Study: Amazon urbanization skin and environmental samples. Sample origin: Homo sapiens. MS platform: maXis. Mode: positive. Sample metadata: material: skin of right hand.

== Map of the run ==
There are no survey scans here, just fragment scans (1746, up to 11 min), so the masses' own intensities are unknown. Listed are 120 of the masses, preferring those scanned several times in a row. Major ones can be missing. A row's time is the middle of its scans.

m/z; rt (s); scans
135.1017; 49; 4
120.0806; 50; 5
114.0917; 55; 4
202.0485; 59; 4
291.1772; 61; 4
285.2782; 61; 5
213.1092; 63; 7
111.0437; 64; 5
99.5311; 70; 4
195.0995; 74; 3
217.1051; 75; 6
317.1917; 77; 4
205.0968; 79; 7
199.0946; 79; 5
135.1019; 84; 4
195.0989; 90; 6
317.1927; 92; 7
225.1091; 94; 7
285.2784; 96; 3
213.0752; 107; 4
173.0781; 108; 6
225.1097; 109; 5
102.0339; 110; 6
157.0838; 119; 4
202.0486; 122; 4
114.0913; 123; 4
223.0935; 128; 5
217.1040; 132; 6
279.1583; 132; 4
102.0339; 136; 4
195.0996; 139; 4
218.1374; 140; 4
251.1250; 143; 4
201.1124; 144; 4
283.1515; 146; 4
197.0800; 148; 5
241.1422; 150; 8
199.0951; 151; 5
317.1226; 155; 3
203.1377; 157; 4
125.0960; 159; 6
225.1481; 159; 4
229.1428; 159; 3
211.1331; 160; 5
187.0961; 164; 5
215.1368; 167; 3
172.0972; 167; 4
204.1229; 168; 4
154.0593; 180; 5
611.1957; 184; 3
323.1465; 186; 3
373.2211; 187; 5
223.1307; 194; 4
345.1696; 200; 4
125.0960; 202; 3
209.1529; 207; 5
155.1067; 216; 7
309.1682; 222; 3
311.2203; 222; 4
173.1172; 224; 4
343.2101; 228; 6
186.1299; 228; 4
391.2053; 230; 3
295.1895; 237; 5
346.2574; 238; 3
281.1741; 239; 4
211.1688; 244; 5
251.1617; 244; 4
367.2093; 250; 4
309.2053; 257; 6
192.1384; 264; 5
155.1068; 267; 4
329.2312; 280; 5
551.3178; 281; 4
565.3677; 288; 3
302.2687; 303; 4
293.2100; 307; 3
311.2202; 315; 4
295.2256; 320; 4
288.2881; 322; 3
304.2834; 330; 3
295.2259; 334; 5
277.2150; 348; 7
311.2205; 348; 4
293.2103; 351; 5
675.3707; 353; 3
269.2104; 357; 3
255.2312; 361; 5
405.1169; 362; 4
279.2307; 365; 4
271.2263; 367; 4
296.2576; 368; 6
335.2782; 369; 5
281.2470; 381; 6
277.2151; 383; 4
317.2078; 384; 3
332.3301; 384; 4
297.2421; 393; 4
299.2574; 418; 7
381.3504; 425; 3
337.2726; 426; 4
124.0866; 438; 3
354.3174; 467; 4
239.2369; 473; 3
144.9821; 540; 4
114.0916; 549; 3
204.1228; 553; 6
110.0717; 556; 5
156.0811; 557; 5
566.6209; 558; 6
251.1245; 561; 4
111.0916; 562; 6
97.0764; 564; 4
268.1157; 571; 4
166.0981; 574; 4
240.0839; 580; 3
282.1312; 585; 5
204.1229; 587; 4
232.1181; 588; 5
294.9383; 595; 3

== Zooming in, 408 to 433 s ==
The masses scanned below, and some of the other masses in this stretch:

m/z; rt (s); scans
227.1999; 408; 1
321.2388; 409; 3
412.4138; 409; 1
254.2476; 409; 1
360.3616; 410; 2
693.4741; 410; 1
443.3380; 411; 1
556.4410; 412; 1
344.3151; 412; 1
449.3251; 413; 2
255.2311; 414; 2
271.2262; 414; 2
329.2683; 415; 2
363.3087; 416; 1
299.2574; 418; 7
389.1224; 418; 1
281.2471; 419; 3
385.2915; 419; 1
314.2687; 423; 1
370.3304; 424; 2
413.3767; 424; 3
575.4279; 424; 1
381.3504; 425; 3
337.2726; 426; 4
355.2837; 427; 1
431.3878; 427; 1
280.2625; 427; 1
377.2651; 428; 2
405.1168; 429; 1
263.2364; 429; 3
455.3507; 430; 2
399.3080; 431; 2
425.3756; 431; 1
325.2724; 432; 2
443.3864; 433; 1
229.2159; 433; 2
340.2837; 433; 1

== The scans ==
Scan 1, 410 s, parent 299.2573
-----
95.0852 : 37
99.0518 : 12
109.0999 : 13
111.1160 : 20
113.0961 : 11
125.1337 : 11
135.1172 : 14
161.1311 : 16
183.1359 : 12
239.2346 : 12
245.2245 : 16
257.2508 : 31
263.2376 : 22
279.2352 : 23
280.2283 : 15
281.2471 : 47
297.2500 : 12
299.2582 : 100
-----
Composition C18H35O3+; not identified further.

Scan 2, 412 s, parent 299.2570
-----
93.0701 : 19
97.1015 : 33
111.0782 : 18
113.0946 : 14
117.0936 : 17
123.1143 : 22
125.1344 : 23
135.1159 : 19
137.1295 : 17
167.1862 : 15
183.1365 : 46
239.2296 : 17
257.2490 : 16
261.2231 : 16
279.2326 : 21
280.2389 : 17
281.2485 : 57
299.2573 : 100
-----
Best ion formula, uncertain: C18H35O3+.

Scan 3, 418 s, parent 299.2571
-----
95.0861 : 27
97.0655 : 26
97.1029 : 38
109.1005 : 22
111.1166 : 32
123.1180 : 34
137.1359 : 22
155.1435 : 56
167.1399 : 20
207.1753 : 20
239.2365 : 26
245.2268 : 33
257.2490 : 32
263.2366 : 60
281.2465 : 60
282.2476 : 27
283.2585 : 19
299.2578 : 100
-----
Composition C18H35O3+; not identified further.

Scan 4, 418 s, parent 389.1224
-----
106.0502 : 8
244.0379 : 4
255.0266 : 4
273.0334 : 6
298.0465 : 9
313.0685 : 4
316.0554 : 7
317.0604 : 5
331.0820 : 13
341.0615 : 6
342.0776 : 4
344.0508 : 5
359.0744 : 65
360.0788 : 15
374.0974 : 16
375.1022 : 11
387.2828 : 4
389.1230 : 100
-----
Ion C20H21O8+, likely [M+H]+ of C20H20O8; structure open. Estimated probability 0.82.
Assigned peaks: m/z 298.0465 C16H10O6+•; m/z 313.0685 C17H13O6+ (loss of C3H8O2); m/z 316.0554 C16H12O7+•; m/z 331.0820 C17H15O7+ (loss of C3H6O); m/z 359.0744 C18H15O8+ (loss of C2H6); m/z 374.0974 C19H18O8+•; m/z 389.1230 C20H21O8+ (precursor)

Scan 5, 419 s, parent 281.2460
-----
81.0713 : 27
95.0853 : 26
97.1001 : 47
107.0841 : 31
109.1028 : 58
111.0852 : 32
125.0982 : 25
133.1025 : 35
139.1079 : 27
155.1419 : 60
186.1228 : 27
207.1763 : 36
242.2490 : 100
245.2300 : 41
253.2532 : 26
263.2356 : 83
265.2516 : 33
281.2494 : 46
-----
Composition C18H33O2+; not identified further. This scan alone may not settle the call. Some main peaks are unassigned, so the spectrum may be mixed.

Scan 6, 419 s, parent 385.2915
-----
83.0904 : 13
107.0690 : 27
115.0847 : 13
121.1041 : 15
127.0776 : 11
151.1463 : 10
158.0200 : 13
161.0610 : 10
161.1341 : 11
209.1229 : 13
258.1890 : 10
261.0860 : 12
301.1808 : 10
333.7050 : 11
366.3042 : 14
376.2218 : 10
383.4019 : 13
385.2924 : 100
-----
Best ion formula, uncertain: C20H42NaO5+. Another ion of the same compound would help confirm this.

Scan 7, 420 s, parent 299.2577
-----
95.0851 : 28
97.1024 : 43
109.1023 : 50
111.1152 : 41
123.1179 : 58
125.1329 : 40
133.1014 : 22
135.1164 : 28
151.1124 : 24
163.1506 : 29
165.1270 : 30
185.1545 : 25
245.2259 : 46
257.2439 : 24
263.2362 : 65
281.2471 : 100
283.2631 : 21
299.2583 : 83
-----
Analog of FA 18:2; mass difference +18.0106, +H2O. That gives C18H35O3+. The link is tentative.
Assigned peaks: m/z 95.0851 C7H11+; m/z 109.1023 C8H13+ (loss of C10H22O3); m/z 123.1179 C9H15+ (loss of C9H20O3); m/z 125.1329 C9H17+ (loss of C9H18O3); m/z 133.1014 C10H13+; m/z 135.1164 C10H15+; m/z 151.1124 C10H15O+; m/z 185.1545 C11H21O2+ (loss of C7H14O); m/z 245.2259 C18H29+ (loss of 3 H2O); m/z 263.2362 C18H31O+ (loss of 2 H2O); m/z 281.2471 C18H33O2+ (loss of H2O); m/z 299.2583 C18H35O3+ (precursor)

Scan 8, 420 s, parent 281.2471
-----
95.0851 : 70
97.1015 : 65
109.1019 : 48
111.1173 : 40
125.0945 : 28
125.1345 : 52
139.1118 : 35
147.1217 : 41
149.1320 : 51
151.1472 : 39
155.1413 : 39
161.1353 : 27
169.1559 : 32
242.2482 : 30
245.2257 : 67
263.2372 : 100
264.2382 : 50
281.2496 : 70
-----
Composition C18H33O2+; not identified further. Estimated probability 1.00.
Assigned peaks: m/z 95.0851 C7H11+ (loss of C11H22O2); m/z 97.1015 C7H13+ (loss of C11H20O2); m/z 109.1019 C8H13+ (loss of C10H20O2); m/z 111.1173 C8H15+ (loss of C10H18O2); m/z 139.1118 C9H15O+ (loss of C9H18O); m/z 149.1320 C11H17+ (loss of C7H16O2); m/z 151.1472 C11H19+ (loss of C7H14O2); m/z 245.2257 C18H29+ (loss of 2 H2O); m/z 263.2372 C18H31O+ (loss of H2O); m/z 281.2496 C18H33O2+ (precursor)

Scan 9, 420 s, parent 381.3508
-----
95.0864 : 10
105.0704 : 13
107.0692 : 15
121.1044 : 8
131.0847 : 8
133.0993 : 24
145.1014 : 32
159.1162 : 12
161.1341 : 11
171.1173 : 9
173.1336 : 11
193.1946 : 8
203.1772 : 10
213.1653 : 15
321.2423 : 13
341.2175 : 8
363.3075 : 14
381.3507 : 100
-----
Best ion formula, uncertain: C28H45+.

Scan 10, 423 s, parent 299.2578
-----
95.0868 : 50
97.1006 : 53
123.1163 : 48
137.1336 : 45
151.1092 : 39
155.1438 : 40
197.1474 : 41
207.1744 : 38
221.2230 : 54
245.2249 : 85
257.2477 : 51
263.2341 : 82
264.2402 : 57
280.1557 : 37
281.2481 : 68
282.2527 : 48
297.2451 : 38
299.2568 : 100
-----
Composition C18H35O3+; not identified further.

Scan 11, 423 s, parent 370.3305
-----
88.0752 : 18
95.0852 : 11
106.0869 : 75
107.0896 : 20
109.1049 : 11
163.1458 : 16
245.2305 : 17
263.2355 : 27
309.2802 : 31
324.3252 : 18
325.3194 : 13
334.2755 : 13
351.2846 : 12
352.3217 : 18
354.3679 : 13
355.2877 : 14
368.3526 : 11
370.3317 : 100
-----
Composition C22H44NO3+; not identified further.

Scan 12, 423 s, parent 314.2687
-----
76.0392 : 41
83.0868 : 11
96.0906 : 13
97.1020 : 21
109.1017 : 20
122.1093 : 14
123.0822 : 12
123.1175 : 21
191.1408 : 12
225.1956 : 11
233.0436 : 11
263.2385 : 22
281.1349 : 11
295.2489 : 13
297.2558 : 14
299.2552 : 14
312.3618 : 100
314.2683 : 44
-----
Best ion formula, uncertain: C18H36NO3+.

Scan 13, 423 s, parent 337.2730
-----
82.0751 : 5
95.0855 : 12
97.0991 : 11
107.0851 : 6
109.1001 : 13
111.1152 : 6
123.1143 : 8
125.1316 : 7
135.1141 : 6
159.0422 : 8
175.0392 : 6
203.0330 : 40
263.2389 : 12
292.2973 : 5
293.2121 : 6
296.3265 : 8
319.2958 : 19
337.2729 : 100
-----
Best ion formula, uncertain: C21H37O3+.

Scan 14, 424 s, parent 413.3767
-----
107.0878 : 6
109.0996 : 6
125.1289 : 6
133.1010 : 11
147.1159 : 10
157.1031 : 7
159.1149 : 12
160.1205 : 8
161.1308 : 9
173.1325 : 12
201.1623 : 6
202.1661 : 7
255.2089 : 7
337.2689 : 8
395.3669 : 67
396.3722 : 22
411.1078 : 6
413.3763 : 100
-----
Composition C29H49O+; not identified further. Estimated probability 0.99. Class: Steroids and steroid derivatives.
Candidates for C29H48O [M+H]+, with the chance of each: C=C(C)C(CC)CCC(C)C1CCC2C3CC=C4CCCC(O)C4(C)C3CCC12C (8%); CC(C)CCCC(C)C1C(O)CC2C3CC=C4C(C)(C)C=CCC4(C)C3CCC21C (7%); other (85%)
Assigned peaks: m/z 133.1010 C10H13+; m/z 147.1159 C11H15+; m/z 173.1325 C13H17+; m/z 201.1623 C15H21+; m/z 255.2089 C19H27+ (loss of C10H22O); m/z 395.3669 C29H47+ (loss of H2O); m/z 413.3763 C29H49O+ (precursor)

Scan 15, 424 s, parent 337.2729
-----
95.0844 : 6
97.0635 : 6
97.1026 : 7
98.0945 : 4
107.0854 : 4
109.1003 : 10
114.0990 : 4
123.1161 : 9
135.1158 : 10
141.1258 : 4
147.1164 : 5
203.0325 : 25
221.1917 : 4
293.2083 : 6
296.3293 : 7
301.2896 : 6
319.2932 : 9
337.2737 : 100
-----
Fragments with one fitting formula: 147.1164 C11H15+, 107.0854 C8H11+.

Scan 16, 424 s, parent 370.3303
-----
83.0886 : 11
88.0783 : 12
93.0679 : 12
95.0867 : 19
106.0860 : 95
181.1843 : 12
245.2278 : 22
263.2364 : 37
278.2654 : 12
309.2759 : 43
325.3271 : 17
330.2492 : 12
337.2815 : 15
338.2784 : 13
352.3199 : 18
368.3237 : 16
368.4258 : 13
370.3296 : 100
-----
Composition C22H44NO3+; not identified further.

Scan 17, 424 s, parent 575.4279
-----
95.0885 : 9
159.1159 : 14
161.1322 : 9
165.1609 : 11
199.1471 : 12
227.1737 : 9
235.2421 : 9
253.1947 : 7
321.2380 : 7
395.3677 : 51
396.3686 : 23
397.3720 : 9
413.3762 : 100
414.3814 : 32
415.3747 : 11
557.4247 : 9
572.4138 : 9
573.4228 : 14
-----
Losses from the precursor: C6H10O5 to 413.3762. Fragments with one fitting formula: 161.1322 C12H17+.

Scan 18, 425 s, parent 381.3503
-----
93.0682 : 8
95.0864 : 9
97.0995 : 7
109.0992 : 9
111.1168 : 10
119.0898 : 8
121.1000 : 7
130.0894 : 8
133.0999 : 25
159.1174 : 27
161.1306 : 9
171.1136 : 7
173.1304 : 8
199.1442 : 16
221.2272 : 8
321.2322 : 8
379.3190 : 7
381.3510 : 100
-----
Fragments with one fitting formula: 159.1174 C12H15+, 111.1168 C8H15+, 95.0864 C7H11+.

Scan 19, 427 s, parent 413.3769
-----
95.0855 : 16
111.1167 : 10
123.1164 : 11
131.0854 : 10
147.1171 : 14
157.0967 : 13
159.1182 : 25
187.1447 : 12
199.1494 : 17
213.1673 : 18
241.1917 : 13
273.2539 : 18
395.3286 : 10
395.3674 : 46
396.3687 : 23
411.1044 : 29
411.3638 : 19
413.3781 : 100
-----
Composition C29H49O+; not identified further.

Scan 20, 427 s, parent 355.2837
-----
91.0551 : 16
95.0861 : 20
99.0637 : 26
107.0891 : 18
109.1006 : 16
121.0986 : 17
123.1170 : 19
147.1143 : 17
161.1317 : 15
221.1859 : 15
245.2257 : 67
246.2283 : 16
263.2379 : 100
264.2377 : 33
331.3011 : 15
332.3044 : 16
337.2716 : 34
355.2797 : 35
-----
Likely the lipid MG 18:2 (C21H38O4, [M+H]+). Estimated probability 0.90.
Assigned peaks: m/z 91.0551 C7H7+; m/z 95.0861 C7H11+; m/z 109.1006 C8H13+; m/z 123.1170 C9H15+; m/z 161.1317 C12H17+; m/z 245.2257 C18H29+; m/z 263.2379 C18H31O+ (loss of C3H8O3); m/z 337.2716 C21H37O3+ (loss of H2O)

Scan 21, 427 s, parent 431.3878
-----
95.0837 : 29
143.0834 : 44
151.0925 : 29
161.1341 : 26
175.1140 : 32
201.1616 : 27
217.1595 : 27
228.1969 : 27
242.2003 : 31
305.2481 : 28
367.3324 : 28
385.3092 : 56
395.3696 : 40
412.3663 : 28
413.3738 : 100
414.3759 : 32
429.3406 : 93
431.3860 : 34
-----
Best ion formula, uncertain: C29H51O2+. Another ion of the same compound would help confirm this. Some main peaks are unassigned, so the spectrum may be mixed.

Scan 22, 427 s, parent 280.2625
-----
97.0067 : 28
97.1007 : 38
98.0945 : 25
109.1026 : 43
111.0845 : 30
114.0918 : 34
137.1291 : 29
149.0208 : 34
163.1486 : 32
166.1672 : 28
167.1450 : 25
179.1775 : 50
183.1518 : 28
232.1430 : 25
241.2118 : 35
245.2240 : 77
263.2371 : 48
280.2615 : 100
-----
Best ion formula, uncertain: C18H34NO+. Some main peaks are unassigned, so the spectrum may be mixed.

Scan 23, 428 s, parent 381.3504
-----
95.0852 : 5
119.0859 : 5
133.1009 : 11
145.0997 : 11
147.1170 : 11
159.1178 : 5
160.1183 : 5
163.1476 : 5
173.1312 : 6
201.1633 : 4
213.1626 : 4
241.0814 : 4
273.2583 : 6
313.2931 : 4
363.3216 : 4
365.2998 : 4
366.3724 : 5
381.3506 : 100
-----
Best ion formula, uncertain: C28H45+.

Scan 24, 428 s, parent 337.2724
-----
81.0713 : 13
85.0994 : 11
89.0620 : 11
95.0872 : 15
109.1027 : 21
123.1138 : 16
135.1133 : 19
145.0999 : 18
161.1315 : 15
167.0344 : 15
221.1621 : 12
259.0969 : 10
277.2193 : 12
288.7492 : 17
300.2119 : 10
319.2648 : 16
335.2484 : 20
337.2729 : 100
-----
Appears at about the same time as scan 20, and together they fit one molecule, C21H38O4, as [M+H]+ there and [M+H-H2O]+ here. So this ion is probably C21H37O3+.

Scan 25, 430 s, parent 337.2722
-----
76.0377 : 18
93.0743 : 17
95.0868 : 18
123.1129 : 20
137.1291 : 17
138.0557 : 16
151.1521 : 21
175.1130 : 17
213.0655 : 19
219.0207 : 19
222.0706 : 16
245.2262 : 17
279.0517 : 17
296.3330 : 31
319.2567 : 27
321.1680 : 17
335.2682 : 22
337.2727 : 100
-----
Comes out with scan 20, and together they fit one molecule, C21H38O4, as [M+H]+ there and [M+H-H2O]+ here. That would make the ion C21H37O3+.

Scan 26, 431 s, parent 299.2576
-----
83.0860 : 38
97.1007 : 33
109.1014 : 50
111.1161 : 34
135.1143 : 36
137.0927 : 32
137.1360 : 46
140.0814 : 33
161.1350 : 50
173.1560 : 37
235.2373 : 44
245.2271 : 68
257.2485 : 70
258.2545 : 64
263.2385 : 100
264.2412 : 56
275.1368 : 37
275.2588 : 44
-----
Composition C18H35O3+; not identified further.

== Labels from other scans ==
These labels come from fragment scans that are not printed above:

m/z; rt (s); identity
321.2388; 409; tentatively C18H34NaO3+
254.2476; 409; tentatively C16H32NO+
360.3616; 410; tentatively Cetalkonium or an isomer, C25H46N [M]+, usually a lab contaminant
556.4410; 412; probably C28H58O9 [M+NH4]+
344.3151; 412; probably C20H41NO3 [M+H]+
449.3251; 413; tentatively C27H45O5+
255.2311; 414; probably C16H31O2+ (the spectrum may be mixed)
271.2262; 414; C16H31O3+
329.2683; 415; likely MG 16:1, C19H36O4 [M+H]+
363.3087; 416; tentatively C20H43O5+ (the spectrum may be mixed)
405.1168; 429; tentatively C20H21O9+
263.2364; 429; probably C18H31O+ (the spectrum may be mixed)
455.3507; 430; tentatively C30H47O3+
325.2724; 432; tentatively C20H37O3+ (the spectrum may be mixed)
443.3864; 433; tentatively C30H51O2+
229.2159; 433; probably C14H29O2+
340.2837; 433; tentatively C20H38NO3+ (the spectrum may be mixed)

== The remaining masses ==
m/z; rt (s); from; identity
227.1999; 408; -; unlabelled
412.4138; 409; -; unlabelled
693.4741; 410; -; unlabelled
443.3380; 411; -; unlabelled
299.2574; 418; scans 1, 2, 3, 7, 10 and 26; probably C18H35O3+
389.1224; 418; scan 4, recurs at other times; probably C20H20O8 [M+H]+ (perhaps background, or a peak's tail)
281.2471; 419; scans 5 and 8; probably C18H33O2+ (the spectrum may be mixed)
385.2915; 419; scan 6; tentatively C20H42NaO5+
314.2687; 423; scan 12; tentatively C18H36NO3+
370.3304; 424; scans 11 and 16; probably C22H44NO3+
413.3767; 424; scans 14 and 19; C29H49O+
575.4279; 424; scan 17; unlabelled
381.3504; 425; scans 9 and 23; tentatively C28H45+
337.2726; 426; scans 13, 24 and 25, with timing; probably [M+H-H2O]+ of the molecule that gives 355.2837 (likely MG 18:2)
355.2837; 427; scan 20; likely MG 18:2, C21H38O4 [M+H]+
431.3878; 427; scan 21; tentatively C29H51O2+ (the spectrum may be mixed)
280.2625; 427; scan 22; tentatively C18H34NO+ (the spectrum may be mixed)
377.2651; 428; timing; probably [M+Na]+ of the molecule that gives 355.2837 (likely MG 18:2)
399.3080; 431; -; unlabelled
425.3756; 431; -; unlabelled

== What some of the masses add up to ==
- At 427 s, 3 masses probably come from one molecule, likely MG 18:2 (C21H38O4): 355.2837 [M+H]+, 377.2651 [M+Na]+ and 337.2726 [M+H-H2O]+.